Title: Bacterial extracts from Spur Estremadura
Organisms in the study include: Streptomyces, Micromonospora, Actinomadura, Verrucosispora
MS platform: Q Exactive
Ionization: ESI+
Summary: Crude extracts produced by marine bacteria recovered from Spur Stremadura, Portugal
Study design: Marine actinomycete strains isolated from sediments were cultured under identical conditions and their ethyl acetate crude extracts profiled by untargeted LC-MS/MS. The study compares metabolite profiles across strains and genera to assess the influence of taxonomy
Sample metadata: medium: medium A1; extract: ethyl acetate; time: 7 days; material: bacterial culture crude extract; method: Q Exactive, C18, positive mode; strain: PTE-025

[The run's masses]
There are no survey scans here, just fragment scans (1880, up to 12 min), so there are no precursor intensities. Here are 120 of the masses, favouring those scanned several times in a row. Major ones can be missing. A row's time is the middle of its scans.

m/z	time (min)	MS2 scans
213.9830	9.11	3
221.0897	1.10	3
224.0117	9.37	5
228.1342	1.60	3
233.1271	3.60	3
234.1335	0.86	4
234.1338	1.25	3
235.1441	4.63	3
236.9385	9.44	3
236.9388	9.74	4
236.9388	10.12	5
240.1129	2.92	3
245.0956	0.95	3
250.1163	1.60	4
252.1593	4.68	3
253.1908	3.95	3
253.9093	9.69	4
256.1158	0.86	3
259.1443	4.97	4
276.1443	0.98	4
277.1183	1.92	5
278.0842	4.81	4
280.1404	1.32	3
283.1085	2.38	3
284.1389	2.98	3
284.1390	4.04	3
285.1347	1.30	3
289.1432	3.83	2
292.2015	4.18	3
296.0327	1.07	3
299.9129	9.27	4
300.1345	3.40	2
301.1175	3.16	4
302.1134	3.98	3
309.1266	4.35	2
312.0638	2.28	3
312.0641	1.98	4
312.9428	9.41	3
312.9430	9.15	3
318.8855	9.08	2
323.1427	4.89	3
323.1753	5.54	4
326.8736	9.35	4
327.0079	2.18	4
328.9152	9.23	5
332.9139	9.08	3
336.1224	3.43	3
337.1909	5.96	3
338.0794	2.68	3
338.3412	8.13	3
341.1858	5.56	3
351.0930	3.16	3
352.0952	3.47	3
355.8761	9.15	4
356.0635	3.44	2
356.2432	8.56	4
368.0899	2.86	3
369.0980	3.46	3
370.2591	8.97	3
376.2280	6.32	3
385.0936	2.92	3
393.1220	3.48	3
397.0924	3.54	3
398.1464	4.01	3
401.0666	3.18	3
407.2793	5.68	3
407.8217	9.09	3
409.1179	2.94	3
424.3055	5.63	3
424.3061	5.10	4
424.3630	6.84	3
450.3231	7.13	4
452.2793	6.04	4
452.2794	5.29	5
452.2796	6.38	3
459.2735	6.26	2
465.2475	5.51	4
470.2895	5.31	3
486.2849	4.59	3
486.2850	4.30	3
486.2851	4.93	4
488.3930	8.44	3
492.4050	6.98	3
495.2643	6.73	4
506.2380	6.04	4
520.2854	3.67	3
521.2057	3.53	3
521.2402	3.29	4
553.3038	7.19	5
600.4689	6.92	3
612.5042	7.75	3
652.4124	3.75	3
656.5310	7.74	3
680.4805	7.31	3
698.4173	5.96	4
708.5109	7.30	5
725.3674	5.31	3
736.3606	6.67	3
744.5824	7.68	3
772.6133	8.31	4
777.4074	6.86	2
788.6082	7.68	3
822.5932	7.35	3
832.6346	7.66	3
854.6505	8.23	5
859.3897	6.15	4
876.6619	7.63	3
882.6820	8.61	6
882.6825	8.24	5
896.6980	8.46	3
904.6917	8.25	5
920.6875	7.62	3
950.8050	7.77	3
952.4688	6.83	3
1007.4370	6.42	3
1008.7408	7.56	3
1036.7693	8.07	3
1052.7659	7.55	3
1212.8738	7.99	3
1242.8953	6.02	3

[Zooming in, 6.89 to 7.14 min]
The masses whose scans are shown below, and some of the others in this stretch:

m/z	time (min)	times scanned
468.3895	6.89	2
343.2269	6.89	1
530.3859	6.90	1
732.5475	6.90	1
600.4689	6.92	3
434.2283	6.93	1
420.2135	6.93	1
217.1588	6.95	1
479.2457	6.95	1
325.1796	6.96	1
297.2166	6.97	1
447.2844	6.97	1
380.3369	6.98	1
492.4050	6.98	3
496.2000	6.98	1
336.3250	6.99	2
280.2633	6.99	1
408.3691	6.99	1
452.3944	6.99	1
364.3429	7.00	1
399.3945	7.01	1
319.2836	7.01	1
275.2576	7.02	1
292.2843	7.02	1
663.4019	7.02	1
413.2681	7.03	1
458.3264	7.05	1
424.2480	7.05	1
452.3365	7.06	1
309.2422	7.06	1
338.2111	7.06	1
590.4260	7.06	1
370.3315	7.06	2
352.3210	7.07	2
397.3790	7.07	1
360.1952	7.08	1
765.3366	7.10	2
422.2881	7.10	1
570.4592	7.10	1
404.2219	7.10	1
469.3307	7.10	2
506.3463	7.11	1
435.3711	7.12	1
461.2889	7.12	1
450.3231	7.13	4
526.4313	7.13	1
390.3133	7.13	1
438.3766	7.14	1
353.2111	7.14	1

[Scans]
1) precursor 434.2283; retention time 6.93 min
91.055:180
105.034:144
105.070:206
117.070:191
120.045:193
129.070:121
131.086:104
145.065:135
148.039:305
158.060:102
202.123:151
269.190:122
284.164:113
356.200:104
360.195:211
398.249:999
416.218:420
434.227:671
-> Mass differences fit H2O to 416.218. Low-mass fragments fit 131.086 C10H11+, 129.070 C10H9+, 117.070 C9H9+, 105.070 C8H9+, 91.055 C7H7+.

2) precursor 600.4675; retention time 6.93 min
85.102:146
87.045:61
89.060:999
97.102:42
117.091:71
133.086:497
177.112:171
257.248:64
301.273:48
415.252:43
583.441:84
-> Tentatively CCCCCCCCCCOCC(C)OCC(C)OCCOCCOCCOCCOCCOCCOCCO or a related isomer (C30H62O10, [M+NH4]+).
Peaks:
583.441 C30H63O10+ (NH3 lost)
415.252 C18H39O10+ (C12H27N lost)
301.273 C18H37O3+
257.248 C16H33O2+
177.112 C8H17O4+
133.086 C6H13O3+
117.091 C6H13O2+
97.102 C7H13+
89.060 C4H9O2+
87.045 C4H7O2+
85.102 C6H13+

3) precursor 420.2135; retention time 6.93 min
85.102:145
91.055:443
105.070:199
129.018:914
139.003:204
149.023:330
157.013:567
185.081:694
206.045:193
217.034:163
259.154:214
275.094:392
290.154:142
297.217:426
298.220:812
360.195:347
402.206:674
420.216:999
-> Low-mass fragments fit 105.070 C8H9+, 91.055 C7H7+, 85.102 C6H13+.

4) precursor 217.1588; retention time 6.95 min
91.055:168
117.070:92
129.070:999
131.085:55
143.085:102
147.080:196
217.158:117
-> Composition C15H21O+; not identified further.
Peaks:
217.158 precursor
147.080 C10H11O+ (C5H10 lost)
143.085 C11H11+ (C4H10O lost)
131.085 C10H11+ (C5H10O lost)
129.070 C10H9+ (C5H12O lost)
117.070 C9H9+ (C6H12O lost)
91.055 C7H7+ (C8H14O lost)

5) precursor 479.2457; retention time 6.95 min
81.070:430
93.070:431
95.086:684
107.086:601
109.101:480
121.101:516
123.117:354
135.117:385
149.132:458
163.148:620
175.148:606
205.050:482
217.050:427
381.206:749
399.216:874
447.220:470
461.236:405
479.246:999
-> Best ion formula, uncertain: C26H39O6S+.
Peaks:
479.246 precursor
461.236 C26H37O5S+ (H2O lost)
447.220 C25H35O5S+ (CH4O lost)
399.216 C24H31O5+
381.206 C24H29O4+
217.050 C12H9O4+
205.050 C11H9O4+
175.148 C13H19+
163.148 C12H19+
149.132 C11H17+
135.117 C10H15+
123.117 C9H15+
121.101 C9H13+
109.101 C8H13+
107.086 C8H11+
95.086 C7H11+
93.070 C7H9+
81.070 C6H9+

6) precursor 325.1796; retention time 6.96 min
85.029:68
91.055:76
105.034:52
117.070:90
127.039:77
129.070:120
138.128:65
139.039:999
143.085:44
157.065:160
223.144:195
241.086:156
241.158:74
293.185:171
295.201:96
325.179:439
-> Best ion formula, uncertain: C21H25O3+.
Peaks:
325.179 precursor
241.158 C17H21O+ (C4H4O2 lost)
241.086 C15H13O3+ (C6H12 lost)
157.065 C11H9O+ (C10H16O2 lost)
143.085 C11H11+ (C10H14O3 lost)
139.039 C7H7O3+ (C14H18 lost)
129.070 C10H9+ (C11H16O3 lost)
127.039 C6H7O3+ (C15H18 lost)
117.070 C9H9+
105.034 C7H5O+
91.055 C7H7+
85.029 C4H5O2+

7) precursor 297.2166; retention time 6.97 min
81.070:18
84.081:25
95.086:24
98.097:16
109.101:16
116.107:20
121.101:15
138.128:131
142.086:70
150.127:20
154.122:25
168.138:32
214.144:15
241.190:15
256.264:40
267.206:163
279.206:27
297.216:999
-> Composition C16H29N2O3+; not identified further.
Peaks:
297.216 precursor
279.206 C16H27N2O2+ (H2O lost)
267.206 C15H27N2O2+ (CH2O lost)
241.190 C13H25N2O2+ (C3H4O lost)
214.144 C11H20NO3+ (C5H9N lost)
168.138 C10H18NO+ (C6H11NO2 lost)
154.122 C9H16NO+ (C7H13NO2 lost)
150.127 C10H16N+ (C6H13NO3 lost)
142.086 C7H12NO2+ (C9H17NO lost)
138.128 C9H16N+ (C7H13NO3 lost)
121.101 C9H13+ (C7H16N2O3 lost)
116.107 C6H14NO+ (C10H15NO2 lost)
109.101 C8H13+ (C8H16N2O3 lost)
98.097 C6H12N+ (C10H17NO3 lost)
95.086 C7H11+
84.081 C5H10N+
81.070 C6H9+

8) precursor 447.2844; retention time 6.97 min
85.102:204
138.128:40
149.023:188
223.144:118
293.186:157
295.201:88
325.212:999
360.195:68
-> Best ion formula, uncertain: C25H39N2O5+.
Peaks:
325.212 C17H29N2O4+ (C8H10O lost)
295.201 C16H27N2O3+ (C9H12O2 lost)
293.186 C16H25N2O3+ (C9H14O2 lost)
223.144 C12H19N2O2+
149.023 C8H5O3+
138.128 C9H16N+
85.102 C6H13+

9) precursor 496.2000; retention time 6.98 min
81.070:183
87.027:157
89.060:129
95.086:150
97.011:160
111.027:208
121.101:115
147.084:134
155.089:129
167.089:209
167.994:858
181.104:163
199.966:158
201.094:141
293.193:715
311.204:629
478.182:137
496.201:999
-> Candidate ion formulas, none certain: C24H34NO8S+ 0.35. Low-mass fragments fit 121.101 C9H13+, 95.086 C7H11+, 89.060 C4H9O2+, 81.070 C6H9+.

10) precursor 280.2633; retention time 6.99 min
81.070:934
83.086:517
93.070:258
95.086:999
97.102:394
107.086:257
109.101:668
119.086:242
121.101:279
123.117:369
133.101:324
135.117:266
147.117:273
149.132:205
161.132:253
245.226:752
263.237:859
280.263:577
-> Composition C18H34NO+; not identified further.
Peaks:
280.263 precursor
263.237 C18H31O+ (NH3 lost)
245.226 C18H29+ (H2O + NH3 lost)
149.132 C11H17+ (C7H17NO lost)
147.117 C11H15+
135.117 C10H15+ (C8H19NO lost)
133.101 C10H13+
123.117 C9H15+ (C9H19NO lost)
121.101 C9H13+ (C9H21NO lost)
119.086 C9H11+
109.101 C8H13+ (C10H21NO lost)
107.086 C8H11+ (C10H23NO lost)
97.102 C7H13+ (C11H21NO lost)
95.086 C7H11+ (C11H23NO lost)
93.070 C7H9+ (C11H25NO lost)
83.086 C6H11+ (C12H23NO lost)
81.070 C6H9+ (C12H25NO lost)

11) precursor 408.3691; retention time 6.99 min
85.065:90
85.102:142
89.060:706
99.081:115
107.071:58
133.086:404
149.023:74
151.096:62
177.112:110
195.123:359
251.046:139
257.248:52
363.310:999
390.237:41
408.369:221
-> Ion C22H50NO5+, likely [M+NH4]+ of C22H46O5; structure open.
Peaks:
408.369 precursor
363.310 C20H43O5+ (C2H7N lost)
195.123 C8H19O5+
151.096 C6H15O4+
107.071 C4H11O3+
99.081 C6H11O+
85.102 C6H13+
85.065 C5H9O+
Possible structures for C22H46O5 [M+NH4]+ (probability):
0.23 2-[2-[2-(2-tetradecoxyethoxy)ethoxy]ethoxy]ethanol, CCCCCCCCCCCCCCOCCOCCOCCOCCO
0.77 none of these

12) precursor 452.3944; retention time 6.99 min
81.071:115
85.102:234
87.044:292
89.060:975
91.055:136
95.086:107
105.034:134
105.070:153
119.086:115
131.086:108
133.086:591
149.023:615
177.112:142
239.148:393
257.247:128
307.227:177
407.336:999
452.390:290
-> Ion C24H54NO6+, likely [M+NH4]+ of C24H50O6; structure open. A better scan would help confirm this.
Peaks:
452.390 precursor
407.336 C22H47O6+ (C2H7N lost)
239.148 C10H23O6+
131.086 C10H11+
119.086 C9H11+
105.070 C8H9+
105.034 C7H5O+
95.086 C7H11+
91.055 C7H7+
87.044 C4H7O2+
85.102 C6H13+
81.071 C6H9+
Possible structures for C24H50O6 [M+NH4]+ (probability):
0.33 CCCCCCCCCCCCCCOCCOCCOCCOCCOCCO
0.67 none of these

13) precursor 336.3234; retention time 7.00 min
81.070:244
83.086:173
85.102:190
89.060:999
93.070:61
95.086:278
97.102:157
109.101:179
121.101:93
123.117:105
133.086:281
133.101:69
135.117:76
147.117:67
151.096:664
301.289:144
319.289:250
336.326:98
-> Low-mass fragments fit 135.117 C10H15+, 133.101 C10H13+, 123.117 C9H15+, 121.101 C9H13+, 109.101 C8H13+, 97.102 C7H13+, 95.086 C7H11+, 93.070 C7H9+, 89.060 C4H9O2+, 85.102 C6H13+, 83.086 C6H11+, 81.070 C6H9+.

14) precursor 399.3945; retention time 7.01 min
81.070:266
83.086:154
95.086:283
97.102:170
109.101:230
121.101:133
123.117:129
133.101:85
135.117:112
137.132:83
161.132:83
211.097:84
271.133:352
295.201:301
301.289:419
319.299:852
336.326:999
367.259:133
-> Candidate ion formulas, none certain: C24H51N2O2+ 0.11. Low-mass fragments fit 161.132 C12H17+, 137.132 C10H17+, 135.117 C10H15+, 133.101 C10H13+, 123.117 C9H15+, 121.101 C9H13+, 109.101 C8H13+, 97.102 C7H13+, 95.086 C7H11+, 83.086 C6H11+, 81.070 C6H9+.

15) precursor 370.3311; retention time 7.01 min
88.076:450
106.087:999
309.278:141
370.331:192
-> Probably FA 18:1 amide of diethanolamine, C22H43NO3, as [M+H]+.
Peaks:
370.331 precursor
309.278 C20H37O2+ (C2H7NO lost)
106.087 C4H12NO2+
88.076 C4H10NO+

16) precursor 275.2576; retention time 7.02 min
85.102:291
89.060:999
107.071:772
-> [M+H]+ of C16H34O3; probably 2-(2-dodecoxyethoxy)ethanol, CCCCCCCCCCCCOCCOCCO or a near isomer. Class: Organooxygen compounds.
Peaks:
107.071 C4H11O3+ (C12H24 lost)
85.102 C6H13+ (C10H22O3 lost)

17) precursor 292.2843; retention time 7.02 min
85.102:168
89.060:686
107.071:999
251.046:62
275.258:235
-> Elutes with scan 16, and together they fit one molecule, C16H34O3, as [M+H]+ there and [M+NH4]+ here. Tentatively 2-(2-dodecoxyethoxy)ethanol, CCCCCCCCCCCCOCCOCCO or a related isomer (C16H34O3, [M+NH4]+). Class: Organooxygen compounds.
Peaks:
275.258 C16H35O3+ (NH3 lost)
107.071 C4H11O3+ (C12H27N lost)
85.102 C6H13+

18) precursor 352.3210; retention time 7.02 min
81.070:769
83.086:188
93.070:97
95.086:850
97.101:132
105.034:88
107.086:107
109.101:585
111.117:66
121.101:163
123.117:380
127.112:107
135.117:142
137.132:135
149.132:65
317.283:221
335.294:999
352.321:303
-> Composition C22H42NO2+; not identified further.
Peaks:
352.321 precursor
335.294 C22H39O2+ (NH3 lost)
317.283 C22H37O+ (H2O + NH3 lost)
149.132 C11H17+
137.132 C10H17+
135.117 C10H15+
127.112 C8H15O+
123.117 C9H15+
121.101 C9H13+
111.117 C8H15+
109.101 C8H13+
107.086 C8H11+
105.034 C7H5O+
97.101 C7H13+
95.086 C7H11+
93.070 C7H9+
83.086 C6H11+
81.070 C6H9+

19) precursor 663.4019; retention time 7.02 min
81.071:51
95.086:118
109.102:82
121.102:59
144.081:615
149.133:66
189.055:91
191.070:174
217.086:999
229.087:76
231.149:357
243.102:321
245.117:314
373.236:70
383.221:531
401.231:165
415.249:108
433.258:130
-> Low-mass fragments fit 149.133 C11H17+, 144.081 C10H10N+, 121.102 C9H13+, 109.102 C8H13+, 95.086 C7H11+, 81.071 C6H9+.

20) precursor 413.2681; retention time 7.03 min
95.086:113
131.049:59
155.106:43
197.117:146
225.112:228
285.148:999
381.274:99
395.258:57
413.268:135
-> Best ion formula, uncertain: C26H37O4+.
Peaks:
413.268 precursor
395.258 C26H35O3+ (H2O lost)
285.148 C18H21O3+ (C8H16O lost)
225.112 C12H17O4+ (C14H20 lost)
197.117 C11H17O3+
155.106 C9H15O2+
131.049 C9H7O+
95.086 C7H11+

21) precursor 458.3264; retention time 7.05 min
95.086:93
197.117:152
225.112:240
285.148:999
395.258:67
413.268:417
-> Composition C28H44NO4+; not identified further. A better scan would help confirm this.
Peaks:
413.268 C26H37O4+ (C2H7N lost)
395.258 C26H35O3+
285.148 C18H21O3+ (C10H23NO lost)
225.112 C12H17O4+
197.117 C11H17O3+
95.086 C7H11+

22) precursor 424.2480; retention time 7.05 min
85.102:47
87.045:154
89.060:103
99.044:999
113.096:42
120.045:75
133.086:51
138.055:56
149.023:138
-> Best ion formula, uncertain: C26H34NO4+.
Peaks:
149.023 C8H5O3+
138.055 C7H8NO2+
120.045 C7H6NO+
113.096 C7H13O+
99.044 C5H7O2+
87.045 C4H7O2+
85.102 C6H13+

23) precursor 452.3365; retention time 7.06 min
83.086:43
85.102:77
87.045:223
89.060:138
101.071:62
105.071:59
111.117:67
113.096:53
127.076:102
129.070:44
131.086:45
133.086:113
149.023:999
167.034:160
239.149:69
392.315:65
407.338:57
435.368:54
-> Best ion formula, uncertain: C26H46NO5+.
Peaks:
392.315 C24H42NO3+ (C2H4O2 lost)
167.034 C8H7O4+
149.023 C8H5O3+
131.086 C10H11+
129.070 C10H9+
127.076 C7H11O2+
113.096 C7H13O+
111.117 C8H15+
105.071 C8H9+
87.045 C4H7O2+
85.102 C6H13+
83.086 C6H11+

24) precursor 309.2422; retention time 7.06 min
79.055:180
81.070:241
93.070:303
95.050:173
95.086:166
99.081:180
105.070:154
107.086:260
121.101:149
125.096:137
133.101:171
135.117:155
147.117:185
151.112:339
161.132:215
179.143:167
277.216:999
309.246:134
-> Probably FA 18:3;O methyl ester, C19H32O3, as [M+H]+.
Peaks:
309.246 precursor
277.216 C18H29O2+ (CH4O lost)
179.143 C12H19O+ (C7H14O2 lost)
161.132 C12H17+ (C7H16O3 lost)
151.112 C10H15O+ (C9H18O2 lost)
147.117 C11H15+ (C8H18O3 lost)
135.117 C10H15+ (C9H18O3 lost)
133.101 C10H13+ (C9H20O3 lost)
125.096 C8H13O+ (C11H20O2 lost)
121.101 C9H13+ (C10H20O3 lost)
107.086 C8H11+
105.070 C8H9+
99.081 C6H11O+
95.086 C7H11+
95.050 C6H7O+
93.070 C7H9+
81.070 C6H9+
79.055 C6H7+

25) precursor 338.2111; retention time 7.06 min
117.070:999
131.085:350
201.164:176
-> Composition C22H28NO2+; not identified further.
Peaks:
201.164 C15H21+ (C7H7NO2 lost)
131.085 C10H11+
117.070 C9H9+

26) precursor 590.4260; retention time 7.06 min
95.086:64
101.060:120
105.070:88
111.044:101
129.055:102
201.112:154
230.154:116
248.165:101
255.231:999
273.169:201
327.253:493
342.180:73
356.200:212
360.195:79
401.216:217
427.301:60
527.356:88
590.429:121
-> Ion C31H60NO9+, likely [M+NH4]+ of C31H56O9; structure open. A better scan would help confirm this.
Peaks:
590.429 precursor
527.356 C29H51O8+
327.253 C19H35O4+
273.169 C14H25O5+
255.231 C16H31O2+
248.165 C15H22NO2+
230.154 C15H20NO+
201.112 C10H17O4+
129.055 C6H9O3+
111.044 C6H7O2+
105.070 C8H9+
101.060 C5H9O2+
95.086 C7H11+
Possible structures for C31H56O9 [M+NH4]+ (probability):
0.20 CCCCCCCCCc1ccc(OCCOCCOCCOCCOCCOCCOCCOCCO)cc1
0.06 CCCCCCC(C)(C)c1ccc(OCCOCCOCCOCCOCCOCCOCCOCCO)cc1
0.06 CCCCCCCCCc1ccccc1OCCOCCOCCOCCOCCOCCOCCOCCO
0.68 none of these

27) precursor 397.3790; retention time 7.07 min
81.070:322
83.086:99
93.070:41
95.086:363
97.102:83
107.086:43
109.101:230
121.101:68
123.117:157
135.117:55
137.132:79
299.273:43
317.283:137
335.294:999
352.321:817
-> Candidate ion formulas, none certain: C24H49N2O2+ 0.21. Mass differences fit C2H7N to 352.321. Low-mass fragments fit 137.132 C10H17+, 135.117 C10H15+, 123.117 C9H15+, 121.101 C9H13+, 109.101 C8H13+, 97.102 C7H13+, 95.086 C7H11+, 83.086 C6H11+, 81.070 C6H9+.

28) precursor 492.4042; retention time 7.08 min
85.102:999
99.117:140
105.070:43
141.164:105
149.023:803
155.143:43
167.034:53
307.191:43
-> Ion C30H54NO4+, likely [M+NH4]+ of C30H50O4; structure open.
Peaks:
307.191 C18H27O4+ (C12H27N lost)
167.034 C8H7O4+
155.143 C10H19O+
149.023 C8H5O3+
141.164 C10H21+
105.070 C8H9+
99.117 C7H15+
85.102 C6H13+
Possible structures for C30H50O4 [M+NH4]+ (probability):
0.04 Diundecyl phthalate, CCCCCCCCCCCOC(=O)c1ccccc1C(=O)OCCCCCCCCCCC
0.03 bis(9-methyldecyl) benzene-1,4-dicarboxylate, CC(C)CCCCCCCCOC(=O)c1ccc(C(=O)OCCCCCCCCC(C)C)cc1
0.03 CCCCCCCCCCCCOC(=O)c1ccc(C(=O)OCCCCCCCCCC)cc1 (in silico)
0.90 none of these

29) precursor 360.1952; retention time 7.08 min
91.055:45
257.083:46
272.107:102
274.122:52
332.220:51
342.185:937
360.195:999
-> Ion C22H27NNaO2+, likely [M+Na]+ of C22H27NO2; structure open. Another ion of the same compound would help confirm this.
Peaks:
360.195 precursor
342.185 C22H25NNaO+ (H2O lost)
91.055 C7H7+

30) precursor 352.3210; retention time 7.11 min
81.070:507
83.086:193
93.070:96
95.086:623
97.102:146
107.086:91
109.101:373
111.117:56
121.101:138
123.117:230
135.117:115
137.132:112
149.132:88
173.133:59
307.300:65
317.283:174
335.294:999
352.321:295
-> Composition C22H42NO2+; not identified further.
Peaks:
352.321 precursor
335.294 C22H39O2+ (NH3 lost)
317.283 C22H37O+ (H2O + NH3 lost)
307.300 C21H39O+ (CH3NO lost)
173.133 C13H17+
149.132 C11H17+
137.132 C10H17+
135.117 C10H15+
123.117 C9H15+
121.101 C9H13+
111.117 C8H15+
109.101 C8H13+
107.086 C8H11+
97.102 C7H13+
95.086 C7H11+
93.070 C7H9+
83.086 C6H11+
81.070 C6H9+

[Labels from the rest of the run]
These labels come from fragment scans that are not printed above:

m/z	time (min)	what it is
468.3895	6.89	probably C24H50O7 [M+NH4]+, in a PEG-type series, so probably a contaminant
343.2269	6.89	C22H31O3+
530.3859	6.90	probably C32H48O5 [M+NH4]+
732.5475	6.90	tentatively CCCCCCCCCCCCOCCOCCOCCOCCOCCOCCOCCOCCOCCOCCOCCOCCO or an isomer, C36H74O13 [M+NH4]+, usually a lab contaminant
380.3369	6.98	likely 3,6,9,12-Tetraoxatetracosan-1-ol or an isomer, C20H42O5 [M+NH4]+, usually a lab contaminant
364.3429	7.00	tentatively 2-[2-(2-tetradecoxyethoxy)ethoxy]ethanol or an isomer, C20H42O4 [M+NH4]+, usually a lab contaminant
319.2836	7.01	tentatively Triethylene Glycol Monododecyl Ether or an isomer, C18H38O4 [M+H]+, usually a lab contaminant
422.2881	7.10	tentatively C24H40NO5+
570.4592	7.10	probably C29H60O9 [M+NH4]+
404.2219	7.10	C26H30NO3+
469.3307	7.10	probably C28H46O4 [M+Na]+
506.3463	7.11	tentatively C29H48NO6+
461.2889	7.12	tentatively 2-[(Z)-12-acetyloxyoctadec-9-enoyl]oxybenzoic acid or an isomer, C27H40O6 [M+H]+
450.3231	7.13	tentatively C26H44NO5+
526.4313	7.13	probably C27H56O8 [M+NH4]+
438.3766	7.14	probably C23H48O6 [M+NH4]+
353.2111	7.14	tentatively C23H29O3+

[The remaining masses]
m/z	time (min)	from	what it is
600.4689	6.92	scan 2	tentatively CCCCCCCCCCOCC(C)OCC(C)OCCOCCOCCOCCOCCOCCOCCO or an isomer, C30H62O10 [M+NH4]+, usually a lab contaminant
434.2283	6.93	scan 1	unassigned
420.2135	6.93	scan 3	unassigned
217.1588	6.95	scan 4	C15H21O+
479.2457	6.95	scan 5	tentatively C26H39O6S+
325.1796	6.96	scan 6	tentatively C21H25O3+
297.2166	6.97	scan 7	C16H29N2O3+
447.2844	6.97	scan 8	tentatively C25H39N2O5+
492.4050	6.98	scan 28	probably C30H50O4 [M+NH4]+
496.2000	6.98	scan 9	unassigned
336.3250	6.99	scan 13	unassigned
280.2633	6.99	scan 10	C18H34NO+
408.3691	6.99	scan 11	probably C22H46O5 [M+NH4]+, in a PEG-type series, so probably a contaminant
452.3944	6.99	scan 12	probably C24H50O6 [M+NH4]+, in a PEG-type series, so probably a contaminant
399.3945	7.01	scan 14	unassigned
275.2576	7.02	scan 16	likely 2-(2-dodecoxyethoxy)ethanol or an isomer, C16H34O3 [M+H]+, usually a lab contaminant
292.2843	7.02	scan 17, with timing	probably [M+NH4]+ of the molecule that gives 275.2576 (likely 2-(2-dodecoxyethoxy)ethanol or an isomer), usually a lab contaminant
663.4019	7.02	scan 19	unassigned
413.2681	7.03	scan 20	tentatively C26H37O4+
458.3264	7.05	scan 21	probably C28H44NO4+
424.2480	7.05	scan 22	tentatively C26H34NO4+
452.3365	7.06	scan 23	tentatively C26H46NO5+
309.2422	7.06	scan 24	likely FA 18:3;O methyl ester, C19H32O3 [M+H]+
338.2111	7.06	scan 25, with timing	probably [M+H]+ of the molecule that gives 360.1952 (C22H27NO2)
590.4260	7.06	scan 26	probably C31H56O9 [M+NH4]+
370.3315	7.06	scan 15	likely FA 18:1 amide of diethanolamine, C22H43NO3 [M+H]+, usually a lab contaminant
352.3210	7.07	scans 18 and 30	C22H42NO2+
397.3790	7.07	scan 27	unassigned
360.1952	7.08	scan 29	probably C22H27NO2 [M+Na]+
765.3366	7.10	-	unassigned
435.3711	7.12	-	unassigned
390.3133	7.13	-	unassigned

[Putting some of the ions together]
- At 7.02 min, 2 masses probably come from one molecule, likely 2-(2-dodecoxyethoxy)ethanol or an isomer (C16H34O3), usually a lab contaminant: 275.2576 [M+H]+ and 292.2843 [M+NH4]+.
- At 7.08 min, 2 masses probably come from one molecule, C22H27NO2: 360.1952 [M+Na]+ and 338.2111 [M+H]+.